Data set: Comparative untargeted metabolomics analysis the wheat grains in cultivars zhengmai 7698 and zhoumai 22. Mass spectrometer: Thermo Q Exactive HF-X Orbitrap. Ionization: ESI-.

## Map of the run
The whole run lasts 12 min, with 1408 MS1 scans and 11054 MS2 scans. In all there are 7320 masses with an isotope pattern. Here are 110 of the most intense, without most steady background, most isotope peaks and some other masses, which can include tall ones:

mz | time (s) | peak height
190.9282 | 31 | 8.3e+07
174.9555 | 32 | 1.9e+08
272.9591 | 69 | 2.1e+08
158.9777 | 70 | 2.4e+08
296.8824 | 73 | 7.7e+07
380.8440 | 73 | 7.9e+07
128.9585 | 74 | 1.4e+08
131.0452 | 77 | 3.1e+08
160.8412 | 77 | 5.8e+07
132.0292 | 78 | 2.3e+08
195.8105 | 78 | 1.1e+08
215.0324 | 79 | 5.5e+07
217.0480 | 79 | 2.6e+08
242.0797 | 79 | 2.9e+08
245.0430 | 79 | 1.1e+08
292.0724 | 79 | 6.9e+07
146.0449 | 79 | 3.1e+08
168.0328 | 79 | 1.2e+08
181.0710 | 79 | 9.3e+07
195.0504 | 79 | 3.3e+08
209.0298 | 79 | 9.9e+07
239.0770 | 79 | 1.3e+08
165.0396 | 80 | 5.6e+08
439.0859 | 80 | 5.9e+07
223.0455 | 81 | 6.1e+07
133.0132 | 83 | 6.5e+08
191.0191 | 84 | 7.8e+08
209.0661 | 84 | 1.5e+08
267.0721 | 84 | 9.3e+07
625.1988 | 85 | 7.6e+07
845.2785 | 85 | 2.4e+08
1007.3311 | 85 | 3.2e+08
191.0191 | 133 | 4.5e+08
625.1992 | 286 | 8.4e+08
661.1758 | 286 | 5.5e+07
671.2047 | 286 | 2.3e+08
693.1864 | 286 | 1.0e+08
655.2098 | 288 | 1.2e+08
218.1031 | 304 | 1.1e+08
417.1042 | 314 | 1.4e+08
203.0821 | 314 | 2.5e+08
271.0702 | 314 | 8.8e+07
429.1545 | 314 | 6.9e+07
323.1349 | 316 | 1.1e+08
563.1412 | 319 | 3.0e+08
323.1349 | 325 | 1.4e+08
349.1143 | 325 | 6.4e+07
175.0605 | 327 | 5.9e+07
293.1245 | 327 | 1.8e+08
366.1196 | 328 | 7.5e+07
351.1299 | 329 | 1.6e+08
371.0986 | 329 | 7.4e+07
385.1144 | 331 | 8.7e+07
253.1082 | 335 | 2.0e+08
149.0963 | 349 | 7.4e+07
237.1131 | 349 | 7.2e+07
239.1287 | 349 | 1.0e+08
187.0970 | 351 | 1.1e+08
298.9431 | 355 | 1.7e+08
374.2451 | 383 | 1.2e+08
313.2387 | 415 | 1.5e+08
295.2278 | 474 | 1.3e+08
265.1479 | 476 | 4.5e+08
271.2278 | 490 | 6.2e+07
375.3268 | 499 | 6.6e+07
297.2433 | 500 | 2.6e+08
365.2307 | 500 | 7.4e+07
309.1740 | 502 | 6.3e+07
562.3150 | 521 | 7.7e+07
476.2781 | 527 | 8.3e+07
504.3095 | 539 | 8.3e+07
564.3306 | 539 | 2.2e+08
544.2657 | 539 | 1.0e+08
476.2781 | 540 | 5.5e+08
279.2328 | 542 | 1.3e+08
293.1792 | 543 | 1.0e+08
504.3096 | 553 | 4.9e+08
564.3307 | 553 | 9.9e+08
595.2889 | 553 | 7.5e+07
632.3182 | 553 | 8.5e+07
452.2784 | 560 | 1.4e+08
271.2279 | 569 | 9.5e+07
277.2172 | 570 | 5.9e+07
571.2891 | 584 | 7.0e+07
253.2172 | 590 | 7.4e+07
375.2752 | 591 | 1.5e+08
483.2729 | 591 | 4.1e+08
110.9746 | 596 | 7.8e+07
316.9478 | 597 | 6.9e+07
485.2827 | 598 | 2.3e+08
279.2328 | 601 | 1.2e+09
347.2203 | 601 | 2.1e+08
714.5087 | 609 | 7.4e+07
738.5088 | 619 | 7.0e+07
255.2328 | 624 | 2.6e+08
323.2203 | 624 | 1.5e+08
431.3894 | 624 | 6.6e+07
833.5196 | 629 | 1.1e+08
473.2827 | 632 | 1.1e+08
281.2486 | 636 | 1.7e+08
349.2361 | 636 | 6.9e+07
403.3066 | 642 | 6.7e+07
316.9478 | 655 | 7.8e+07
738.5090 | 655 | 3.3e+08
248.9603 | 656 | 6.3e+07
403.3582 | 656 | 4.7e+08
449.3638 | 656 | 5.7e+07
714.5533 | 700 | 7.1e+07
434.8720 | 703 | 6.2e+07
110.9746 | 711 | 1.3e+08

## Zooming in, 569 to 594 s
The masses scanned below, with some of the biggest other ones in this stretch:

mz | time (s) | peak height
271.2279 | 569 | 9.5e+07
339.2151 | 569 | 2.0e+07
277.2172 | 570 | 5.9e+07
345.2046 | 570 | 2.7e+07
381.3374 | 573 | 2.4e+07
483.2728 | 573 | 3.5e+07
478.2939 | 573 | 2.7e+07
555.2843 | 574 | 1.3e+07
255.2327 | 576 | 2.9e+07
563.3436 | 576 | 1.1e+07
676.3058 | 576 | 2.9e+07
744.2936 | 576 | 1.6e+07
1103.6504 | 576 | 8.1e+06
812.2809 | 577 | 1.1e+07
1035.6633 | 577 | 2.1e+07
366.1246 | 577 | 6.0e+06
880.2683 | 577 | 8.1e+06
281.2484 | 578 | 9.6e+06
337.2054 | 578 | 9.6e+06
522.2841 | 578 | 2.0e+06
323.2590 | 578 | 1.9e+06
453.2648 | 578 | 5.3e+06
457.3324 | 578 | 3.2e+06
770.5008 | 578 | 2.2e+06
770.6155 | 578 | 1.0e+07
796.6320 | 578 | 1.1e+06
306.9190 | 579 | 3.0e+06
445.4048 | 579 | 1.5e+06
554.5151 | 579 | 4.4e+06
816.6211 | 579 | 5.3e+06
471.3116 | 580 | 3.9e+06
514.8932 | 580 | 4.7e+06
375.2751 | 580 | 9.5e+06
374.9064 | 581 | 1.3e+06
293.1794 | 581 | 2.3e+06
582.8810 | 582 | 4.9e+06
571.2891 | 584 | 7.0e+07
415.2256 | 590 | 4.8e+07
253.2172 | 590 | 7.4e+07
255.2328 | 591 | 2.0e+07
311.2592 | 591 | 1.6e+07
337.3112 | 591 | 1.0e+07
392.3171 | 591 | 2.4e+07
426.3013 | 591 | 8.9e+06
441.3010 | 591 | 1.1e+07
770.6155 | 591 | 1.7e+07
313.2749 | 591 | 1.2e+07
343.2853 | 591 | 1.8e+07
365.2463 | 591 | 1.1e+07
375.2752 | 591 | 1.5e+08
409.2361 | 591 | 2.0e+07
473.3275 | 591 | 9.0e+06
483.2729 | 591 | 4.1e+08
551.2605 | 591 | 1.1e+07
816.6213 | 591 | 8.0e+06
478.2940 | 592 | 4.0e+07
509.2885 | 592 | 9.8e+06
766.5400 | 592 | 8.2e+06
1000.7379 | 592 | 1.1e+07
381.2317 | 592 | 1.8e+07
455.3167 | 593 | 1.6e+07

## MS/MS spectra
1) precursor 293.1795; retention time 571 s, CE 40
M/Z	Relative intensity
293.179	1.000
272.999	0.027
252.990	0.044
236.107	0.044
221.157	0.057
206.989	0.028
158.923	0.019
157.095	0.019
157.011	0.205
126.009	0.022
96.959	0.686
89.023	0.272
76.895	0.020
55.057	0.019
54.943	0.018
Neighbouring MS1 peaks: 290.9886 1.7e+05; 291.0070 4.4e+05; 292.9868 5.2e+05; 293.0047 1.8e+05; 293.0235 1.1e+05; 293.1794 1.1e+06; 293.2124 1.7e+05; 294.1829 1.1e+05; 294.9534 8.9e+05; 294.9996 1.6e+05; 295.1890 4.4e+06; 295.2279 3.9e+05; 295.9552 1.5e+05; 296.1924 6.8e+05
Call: Formula candidates: C14H29O4S- 0.72. The first would be C14H30O4S as [M-H]-. Under C14H29O4S-: assigned product ions: 221.157 C11H25O2S-, 96.959 HO4S-, 89.023 C3H5O3-. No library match.

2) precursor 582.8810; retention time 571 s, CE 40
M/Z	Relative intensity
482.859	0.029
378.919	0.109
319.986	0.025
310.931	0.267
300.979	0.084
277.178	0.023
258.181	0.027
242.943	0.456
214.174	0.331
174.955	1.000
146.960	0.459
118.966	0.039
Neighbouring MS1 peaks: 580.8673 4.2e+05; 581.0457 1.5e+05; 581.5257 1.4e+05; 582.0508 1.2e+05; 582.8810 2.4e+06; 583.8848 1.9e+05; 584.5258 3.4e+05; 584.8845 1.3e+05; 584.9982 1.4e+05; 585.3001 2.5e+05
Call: Likely inorganic or metal-containing ion. (p = 0.80)

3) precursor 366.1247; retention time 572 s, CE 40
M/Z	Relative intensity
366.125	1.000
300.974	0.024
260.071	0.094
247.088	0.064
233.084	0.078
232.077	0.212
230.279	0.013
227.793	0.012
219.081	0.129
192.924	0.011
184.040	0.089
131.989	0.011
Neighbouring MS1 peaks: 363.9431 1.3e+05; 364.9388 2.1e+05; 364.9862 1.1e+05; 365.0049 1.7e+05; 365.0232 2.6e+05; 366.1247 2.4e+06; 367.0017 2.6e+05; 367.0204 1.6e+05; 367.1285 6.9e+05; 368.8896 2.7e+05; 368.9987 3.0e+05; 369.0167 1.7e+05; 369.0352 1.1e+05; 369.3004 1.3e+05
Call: No confident formula. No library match.

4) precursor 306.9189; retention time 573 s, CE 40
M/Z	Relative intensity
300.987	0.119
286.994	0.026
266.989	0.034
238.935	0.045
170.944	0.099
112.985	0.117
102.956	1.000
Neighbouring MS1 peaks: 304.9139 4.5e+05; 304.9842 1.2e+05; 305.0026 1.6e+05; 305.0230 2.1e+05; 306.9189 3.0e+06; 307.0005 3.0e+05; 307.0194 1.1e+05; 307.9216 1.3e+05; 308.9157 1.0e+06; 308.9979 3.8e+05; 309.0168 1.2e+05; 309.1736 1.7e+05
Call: Likely inorganic or metal-containing ion. (p = 0.80)

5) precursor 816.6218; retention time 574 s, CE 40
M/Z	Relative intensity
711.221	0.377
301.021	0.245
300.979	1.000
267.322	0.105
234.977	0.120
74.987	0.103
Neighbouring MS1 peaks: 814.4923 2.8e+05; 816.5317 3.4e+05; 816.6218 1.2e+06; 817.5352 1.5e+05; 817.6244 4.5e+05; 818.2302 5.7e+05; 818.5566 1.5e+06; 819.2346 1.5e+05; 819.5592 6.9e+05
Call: Ion formula probably C45H86NO11-. Another ion of the same compound would help confirm this. Some main peaks are unassigned, so the spectrum may be mixed.

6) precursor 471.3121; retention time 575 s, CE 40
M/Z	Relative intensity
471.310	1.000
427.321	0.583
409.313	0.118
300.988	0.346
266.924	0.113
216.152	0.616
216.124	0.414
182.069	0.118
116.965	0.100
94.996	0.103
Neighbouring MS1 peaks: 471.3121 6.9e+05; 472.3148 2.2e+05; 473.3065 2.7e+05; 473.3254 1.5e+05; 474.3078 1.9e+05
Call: Ion formula probably C29H43O5-.

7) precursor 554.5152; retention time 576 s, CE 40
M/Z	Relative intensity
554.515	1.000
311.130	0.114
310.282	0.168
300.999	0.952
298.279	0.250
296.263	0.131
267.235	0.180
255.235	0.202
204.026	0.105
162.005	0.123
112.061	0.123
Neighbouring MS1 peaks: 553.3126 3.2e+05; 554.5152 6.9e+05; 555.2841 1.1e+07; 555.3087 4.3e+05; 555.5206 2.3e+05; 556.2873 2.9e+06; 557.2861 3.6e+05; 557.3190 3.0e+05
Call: Composition C34H68NO4-; not identified further. Some main peaks are unassigned, so the spectrum may be mixed.

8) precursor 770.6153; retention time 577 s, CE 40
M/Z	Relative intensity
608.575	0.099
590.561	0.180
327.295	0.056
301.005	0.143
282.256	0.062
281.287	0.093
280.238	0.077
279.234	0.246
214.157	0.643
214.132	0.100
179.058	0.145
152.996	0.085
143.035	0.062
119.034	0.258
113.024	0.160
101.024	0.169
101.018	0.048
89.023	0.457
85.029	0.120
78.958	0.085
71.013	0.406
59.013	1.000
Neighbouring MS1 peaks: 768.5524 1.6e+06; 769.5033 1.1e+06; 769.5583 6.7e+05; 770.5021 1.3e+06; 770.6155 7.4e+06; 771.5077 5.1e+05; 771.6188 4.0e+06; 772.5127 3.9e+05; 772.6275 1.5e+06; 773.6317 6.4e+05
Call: Probably HexCer 38:1;O3, C44H85NO9, as [M-H]-. (p = 0.85).
Annotated peaks: 59.013 C2H3O2-; 71.013 C3H3O2-; 85.029 C4H5O2-; 89.023 C3H5O3-; 101.024 C4H5O3-; 113.024 C5H5O3-; 119.034 C4H7O4-; 143.035 C6H7O4-; 179.058 C9H9NO3-•; 590.561 C42H72N-; 608.575 C42H74NO-

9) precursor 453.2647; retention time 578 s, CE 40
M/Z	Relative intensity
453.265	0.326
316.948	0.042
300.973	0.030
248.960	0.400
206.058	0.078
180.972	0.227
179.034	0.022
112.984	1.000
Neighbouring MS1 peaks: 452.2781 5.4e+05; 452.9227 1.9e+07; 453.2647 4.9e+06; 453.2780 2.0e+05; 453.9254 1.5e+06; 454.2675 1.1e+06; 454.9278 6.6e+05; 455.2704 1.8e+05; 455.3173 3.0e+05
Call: Ion C28H37O5-, likely [M-H]- of C28H38O5; structure open. Some main peaks are unassigned, so the spectrum may be mixed. The spectrum may be mixed.

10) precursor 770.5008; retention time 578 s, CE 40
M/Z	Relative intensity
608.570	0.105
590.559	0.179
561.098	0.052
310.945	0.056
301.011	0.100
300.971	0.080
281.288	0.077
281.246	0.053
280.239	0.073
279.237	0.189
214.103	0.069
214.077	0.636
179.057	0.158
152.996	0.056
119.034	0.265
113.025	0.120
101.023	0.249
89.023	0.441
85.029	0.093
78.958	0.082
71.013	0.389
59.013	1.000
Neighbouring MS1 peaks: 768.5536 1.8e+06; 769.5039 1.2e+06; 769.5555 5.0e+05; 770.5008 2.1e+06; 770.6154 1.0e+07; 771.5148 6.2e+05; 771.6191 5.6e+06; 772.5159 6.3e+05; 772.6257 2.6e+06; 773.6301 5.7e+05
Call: No confident formula. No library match. The spectrum may be mixed.

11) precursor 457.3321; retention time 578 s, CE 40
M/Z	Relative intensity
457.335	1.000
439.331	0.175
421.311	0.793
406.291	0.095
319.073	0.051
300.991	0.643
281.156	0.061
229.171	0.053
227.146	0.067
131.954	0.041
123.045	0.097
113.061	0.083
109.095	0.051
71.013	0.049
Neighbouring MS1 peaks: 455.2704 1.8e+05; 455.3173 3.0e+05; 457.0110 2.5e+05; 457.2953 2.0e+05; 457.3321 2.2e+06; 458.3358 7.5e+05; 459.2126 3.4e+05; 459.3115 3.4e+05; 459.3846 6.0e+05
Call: No confident formula. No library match.

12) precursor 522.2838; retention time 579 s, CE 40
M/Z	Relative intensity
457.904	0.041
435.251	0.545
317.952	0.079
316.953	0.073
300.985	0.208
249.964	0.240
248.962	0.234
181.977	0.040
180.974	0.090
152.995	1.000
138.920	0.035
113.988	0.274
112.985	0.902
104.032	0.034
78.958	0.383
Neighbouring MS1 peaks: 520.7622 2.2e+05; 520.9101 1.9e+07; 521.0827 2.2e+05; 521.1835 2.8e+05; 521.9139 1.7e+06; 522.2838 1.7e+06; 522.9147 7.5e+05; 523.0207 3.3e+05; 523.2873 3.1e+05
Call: Composition C24H45NO9P-; not identified further. The spectrum may be mixed.

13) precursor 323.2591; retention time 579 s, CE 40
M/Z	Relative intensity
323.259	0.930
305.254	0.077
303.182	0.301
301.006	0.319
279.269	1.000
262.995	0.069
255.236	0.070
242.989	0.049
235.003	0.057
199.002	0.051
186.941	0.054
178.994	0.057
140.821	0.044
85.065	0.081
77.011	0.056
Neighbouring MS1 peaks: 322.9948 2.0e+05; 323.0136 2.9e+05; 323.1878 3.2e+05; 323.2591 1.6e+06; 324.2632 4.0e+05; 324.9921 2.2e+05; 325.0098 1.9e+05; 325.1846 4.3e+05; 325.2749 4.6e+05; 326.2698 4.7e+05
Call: Ion formula probably C20H35O3-. This scan alone may not settle the call.

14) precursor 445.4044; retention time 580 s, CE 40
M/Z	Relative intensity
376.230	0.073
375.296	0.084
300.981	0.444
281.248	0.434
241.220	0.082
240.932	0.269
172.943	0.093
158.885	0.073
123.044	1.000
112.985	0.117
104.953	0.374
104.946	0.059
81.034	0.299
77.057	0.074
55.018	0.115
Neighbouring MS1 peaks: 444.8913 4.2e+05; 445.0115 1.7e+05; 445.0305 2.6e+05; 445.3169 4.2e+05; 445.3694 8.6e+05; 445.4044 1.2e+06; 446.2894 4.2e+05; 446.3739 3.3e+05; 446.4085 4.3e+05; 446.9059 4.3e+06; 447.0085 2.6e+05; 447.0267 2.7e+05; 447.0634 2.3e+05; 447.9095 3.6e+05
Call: No confident formula. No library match. The spectrum may be mixed.

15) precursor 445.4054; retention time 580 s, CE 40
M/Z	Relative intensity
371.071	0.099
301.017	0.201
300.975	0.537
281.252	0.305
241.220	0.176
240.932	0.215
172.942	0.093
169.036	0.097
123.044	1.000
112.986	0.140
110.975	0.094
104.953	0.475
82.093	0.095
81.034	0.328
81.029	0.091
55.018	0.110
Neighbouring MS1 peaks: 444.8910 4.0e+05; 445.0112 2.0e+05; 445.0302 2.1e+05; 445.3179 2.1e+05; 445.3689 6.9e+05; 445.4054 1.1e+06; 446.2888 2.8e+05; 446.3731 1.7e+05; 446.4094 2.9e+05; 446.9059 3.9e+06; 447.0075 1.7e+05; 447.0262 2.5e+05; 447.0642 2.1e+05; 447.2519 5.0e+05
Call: No confident formula. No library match. The spectrum may be mixed.

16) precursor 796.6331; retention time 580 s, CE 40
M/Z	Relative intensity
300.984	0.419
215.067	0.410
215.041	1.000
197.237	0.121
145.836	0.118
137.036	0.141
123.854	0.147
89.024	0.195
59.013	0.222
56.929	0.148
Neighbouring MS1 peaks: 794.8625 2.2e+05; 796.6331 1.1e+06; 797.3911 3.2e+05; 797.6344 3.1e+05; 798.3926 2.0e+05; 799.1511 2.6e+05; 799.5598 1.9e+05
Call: No confident formula. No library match.

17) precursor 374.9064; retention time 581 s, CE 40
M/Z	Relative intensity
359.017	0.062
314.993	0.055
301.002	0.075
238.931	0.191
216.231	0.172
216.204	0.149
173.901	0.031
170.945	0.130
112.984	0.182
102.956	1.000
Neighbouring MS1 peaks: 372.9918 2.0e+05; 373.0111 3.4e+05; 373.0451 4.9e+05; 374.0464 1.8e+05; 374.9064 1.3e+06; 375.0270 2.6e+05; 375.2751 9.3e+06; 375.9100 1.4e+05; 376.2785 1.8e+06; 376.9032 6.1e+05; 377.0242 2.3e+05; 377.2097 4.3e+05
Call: Likely salt cluster ion: C5H5O10ClNa5-. This scan alone may not settle the call. (p = 0.95) The spectrum may be mixed.

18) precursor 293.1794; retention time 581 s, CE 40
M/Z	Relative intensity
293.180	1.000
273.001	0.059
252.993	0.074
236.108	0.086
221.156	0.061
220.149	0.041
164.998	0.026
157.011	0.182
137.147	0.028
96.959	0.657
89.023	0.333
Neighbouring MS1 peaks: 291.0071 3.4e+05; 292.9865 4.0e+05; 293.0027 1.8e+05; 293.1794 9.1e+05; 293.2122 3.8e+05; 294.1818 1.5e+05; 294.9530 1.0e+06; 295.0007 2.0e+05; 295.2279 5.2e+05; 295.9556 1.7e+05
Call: Formula candidates: C14H29O4S- 0.77. The first would be C14H30O4S as [M-H]-. Under C14H29O4S-: fragments: 221.156 C11H25O2S-, 96.959 HO4S-, 89.023 C3H5O3-. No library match. The spectrum may be mixed.

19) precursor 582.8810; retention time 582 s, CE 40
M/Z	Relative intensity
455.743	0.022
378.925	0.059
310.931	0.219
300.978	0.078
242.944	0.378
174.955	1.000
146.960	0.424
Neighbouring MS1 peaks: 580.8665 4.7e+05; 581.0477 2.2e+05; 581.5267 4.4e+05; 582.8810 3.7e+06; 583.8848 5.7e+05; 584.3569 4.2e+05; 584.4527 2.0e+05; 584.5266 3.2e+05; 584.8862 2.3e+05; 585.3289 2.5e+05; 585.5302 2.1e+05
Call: Likely inorganic or metal-containing ion. (p = 0.80)

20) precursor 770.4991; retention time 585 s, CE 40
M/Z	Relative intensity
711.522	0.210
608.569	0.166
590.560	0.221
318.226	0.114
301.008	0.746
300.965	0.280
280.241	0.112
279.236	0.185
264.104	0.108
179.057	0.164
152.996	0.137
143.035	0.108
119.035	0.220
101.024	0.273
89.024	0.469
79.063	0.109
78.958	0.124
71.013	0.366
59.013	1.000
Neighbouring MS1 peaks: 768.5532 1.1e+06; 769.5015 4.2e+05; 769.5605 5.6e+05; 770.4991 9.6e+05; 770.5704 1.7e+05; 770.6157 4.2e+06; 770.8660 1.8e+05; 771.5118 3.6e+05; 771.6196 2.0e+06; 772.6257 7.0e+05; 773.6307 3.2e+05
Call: No confident formula. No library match. The spectrum may be mixed.

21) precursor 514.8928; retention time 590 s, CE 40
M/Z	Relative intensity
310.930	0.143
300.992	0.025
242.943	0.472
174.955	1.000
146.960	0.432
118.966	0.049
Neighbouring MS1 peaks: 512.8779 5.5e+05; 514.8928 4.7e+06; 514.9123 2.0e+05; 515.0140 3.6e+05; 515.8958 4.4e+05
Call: Likely inorganic or metal-containing ion. This scan alone may not settle the call. (p = 0.78)

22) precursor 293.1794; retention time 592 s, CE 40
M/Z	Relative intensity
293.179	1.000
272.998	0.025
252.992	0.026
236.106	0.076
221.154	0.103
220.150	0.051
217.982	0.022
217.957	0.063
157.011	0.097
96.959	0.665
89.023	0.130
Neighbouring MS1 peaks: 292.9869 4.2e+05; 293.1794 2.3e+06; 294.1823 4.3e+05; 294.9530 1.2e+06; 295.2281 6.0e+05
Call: Formula candidates: C14H29O4S- 0.58. The first would be C14H30O4S as [M-H]-. Under C14H29O4S-: fragments: 96.959 HO4S-, 89.023 C3H5O3-. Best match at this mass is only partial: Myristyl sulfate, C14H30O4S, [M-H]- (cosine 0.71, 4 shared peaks).

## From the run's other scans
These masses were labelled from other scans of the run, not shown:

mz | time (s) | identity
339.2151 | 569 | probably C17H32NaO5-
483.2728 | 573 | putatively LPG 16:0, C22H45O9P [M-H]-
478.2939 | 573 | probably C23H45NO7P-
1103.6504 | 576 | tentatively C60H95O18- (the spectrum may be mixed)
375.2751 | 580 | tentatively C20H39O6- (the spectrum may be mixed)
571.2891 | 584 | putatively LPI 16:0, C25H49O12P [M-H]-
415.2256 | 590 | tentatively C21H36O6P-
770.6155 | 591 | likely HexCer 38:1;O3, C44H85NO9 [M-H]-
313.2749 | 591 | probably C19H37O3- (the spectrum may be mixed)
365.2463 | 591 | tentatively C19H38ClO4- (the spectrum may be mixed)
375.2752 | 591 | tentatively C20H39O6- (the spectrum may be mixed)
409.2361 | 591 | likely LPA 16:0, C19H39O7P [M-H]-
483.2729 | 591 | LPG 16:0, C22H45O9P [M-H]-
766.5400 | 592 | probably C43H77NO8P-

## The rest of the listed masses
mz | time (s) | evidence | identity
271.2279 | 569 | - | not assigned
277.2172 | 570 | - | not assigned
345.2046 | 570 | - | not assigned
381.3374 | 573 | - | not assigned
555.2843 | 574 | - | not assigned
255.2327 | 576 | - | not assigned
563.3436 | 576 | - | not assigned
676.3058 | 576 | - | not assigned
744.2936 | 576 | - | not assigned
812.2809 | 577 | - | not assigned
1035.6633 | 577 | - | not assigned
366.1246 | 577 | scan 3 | not assigned
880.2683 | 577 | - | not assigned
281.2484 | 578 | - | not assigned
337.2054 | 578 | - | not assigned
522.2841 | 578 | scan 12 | probably C24H45NO9P- (the spectrum may be mixed)
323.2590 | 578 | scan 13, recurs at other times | tentatively C20H35O3- (perhaps background, or a peak's tail)
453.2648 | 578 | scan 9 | probably C28H38O5 [M-H]- (the spectrum may be mixed)
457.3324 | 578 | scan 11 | not assigned
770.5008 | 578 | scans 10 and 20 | not assigned
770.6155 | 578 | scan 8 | likely HexCer 38:1;O3, C44H85NO9 [M-H]-
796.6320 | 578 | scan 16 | not assigned
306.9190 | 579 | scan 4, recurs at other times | probably an inorganic or metal-containing ion (perhaps background, or a peak's tail)
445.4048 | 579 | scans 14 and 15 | not assigned
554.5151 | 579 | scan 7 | probably C34H68NO4- (the spectrum may be mixed)
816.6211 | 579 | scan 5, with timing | probably [M+HCOO]- of the molecule that gives 770.6155 (likely HexCer 38:1;O3)
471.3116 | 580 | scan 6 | tentatively C29H43O5-
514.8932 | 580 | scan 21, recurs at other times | probably an inorganic or metal-containing ion (perhaps background, or a peak's tail)
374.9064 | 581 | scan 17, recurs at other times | probably a salt cluster ion (perhaps background, or a peak's tail)
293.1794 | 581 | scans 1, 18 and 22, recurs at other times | not assigned (perhaps background, or a peak's tail)
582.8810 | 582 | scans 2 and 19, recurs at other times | probably an inorganic or metal-containing ion (perhaps background, or a peak's tail)
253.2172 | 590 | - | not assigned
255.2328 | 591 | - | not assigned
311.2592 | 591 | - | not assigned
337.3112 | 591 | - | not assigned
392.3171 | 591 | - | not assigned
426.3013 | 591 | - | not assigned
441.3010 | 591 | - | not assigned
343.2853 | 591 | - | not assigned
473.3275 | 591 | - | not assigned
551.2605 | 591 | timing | probably [M-H+HCOONa]- of the molecule that gives 483.2729 (LPG 16:0)
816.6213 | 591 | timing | probably [M+HCOO]- of the molecule that gives 770.6155 (likely HexCer 38:1;O3)
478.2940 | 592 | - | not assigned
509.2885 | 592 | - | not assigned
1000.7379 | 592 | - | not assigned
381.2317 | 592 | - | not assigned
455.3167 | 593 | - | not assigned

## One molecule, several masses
- At 578 s, 2 masses probably come from one molecule, likely HexCer 38:1;O3 (C44H85NO9): 770.6155 [M-H]- and 816.6211 [M+HCOO]-.
- At 591 s, 2 masses probably come from one molecule, likely HexCer 38:1;O3 (C44H85NO9): 770.6155 [M-H]- and 816.6213 [M+HCOO]-.
- At 591 s, 2 masses probably come from one molecule, LPG 16:0 (C22H45O9P): 483.2729 [M-H]- and 551.2605 [M-H+HCOONa]-.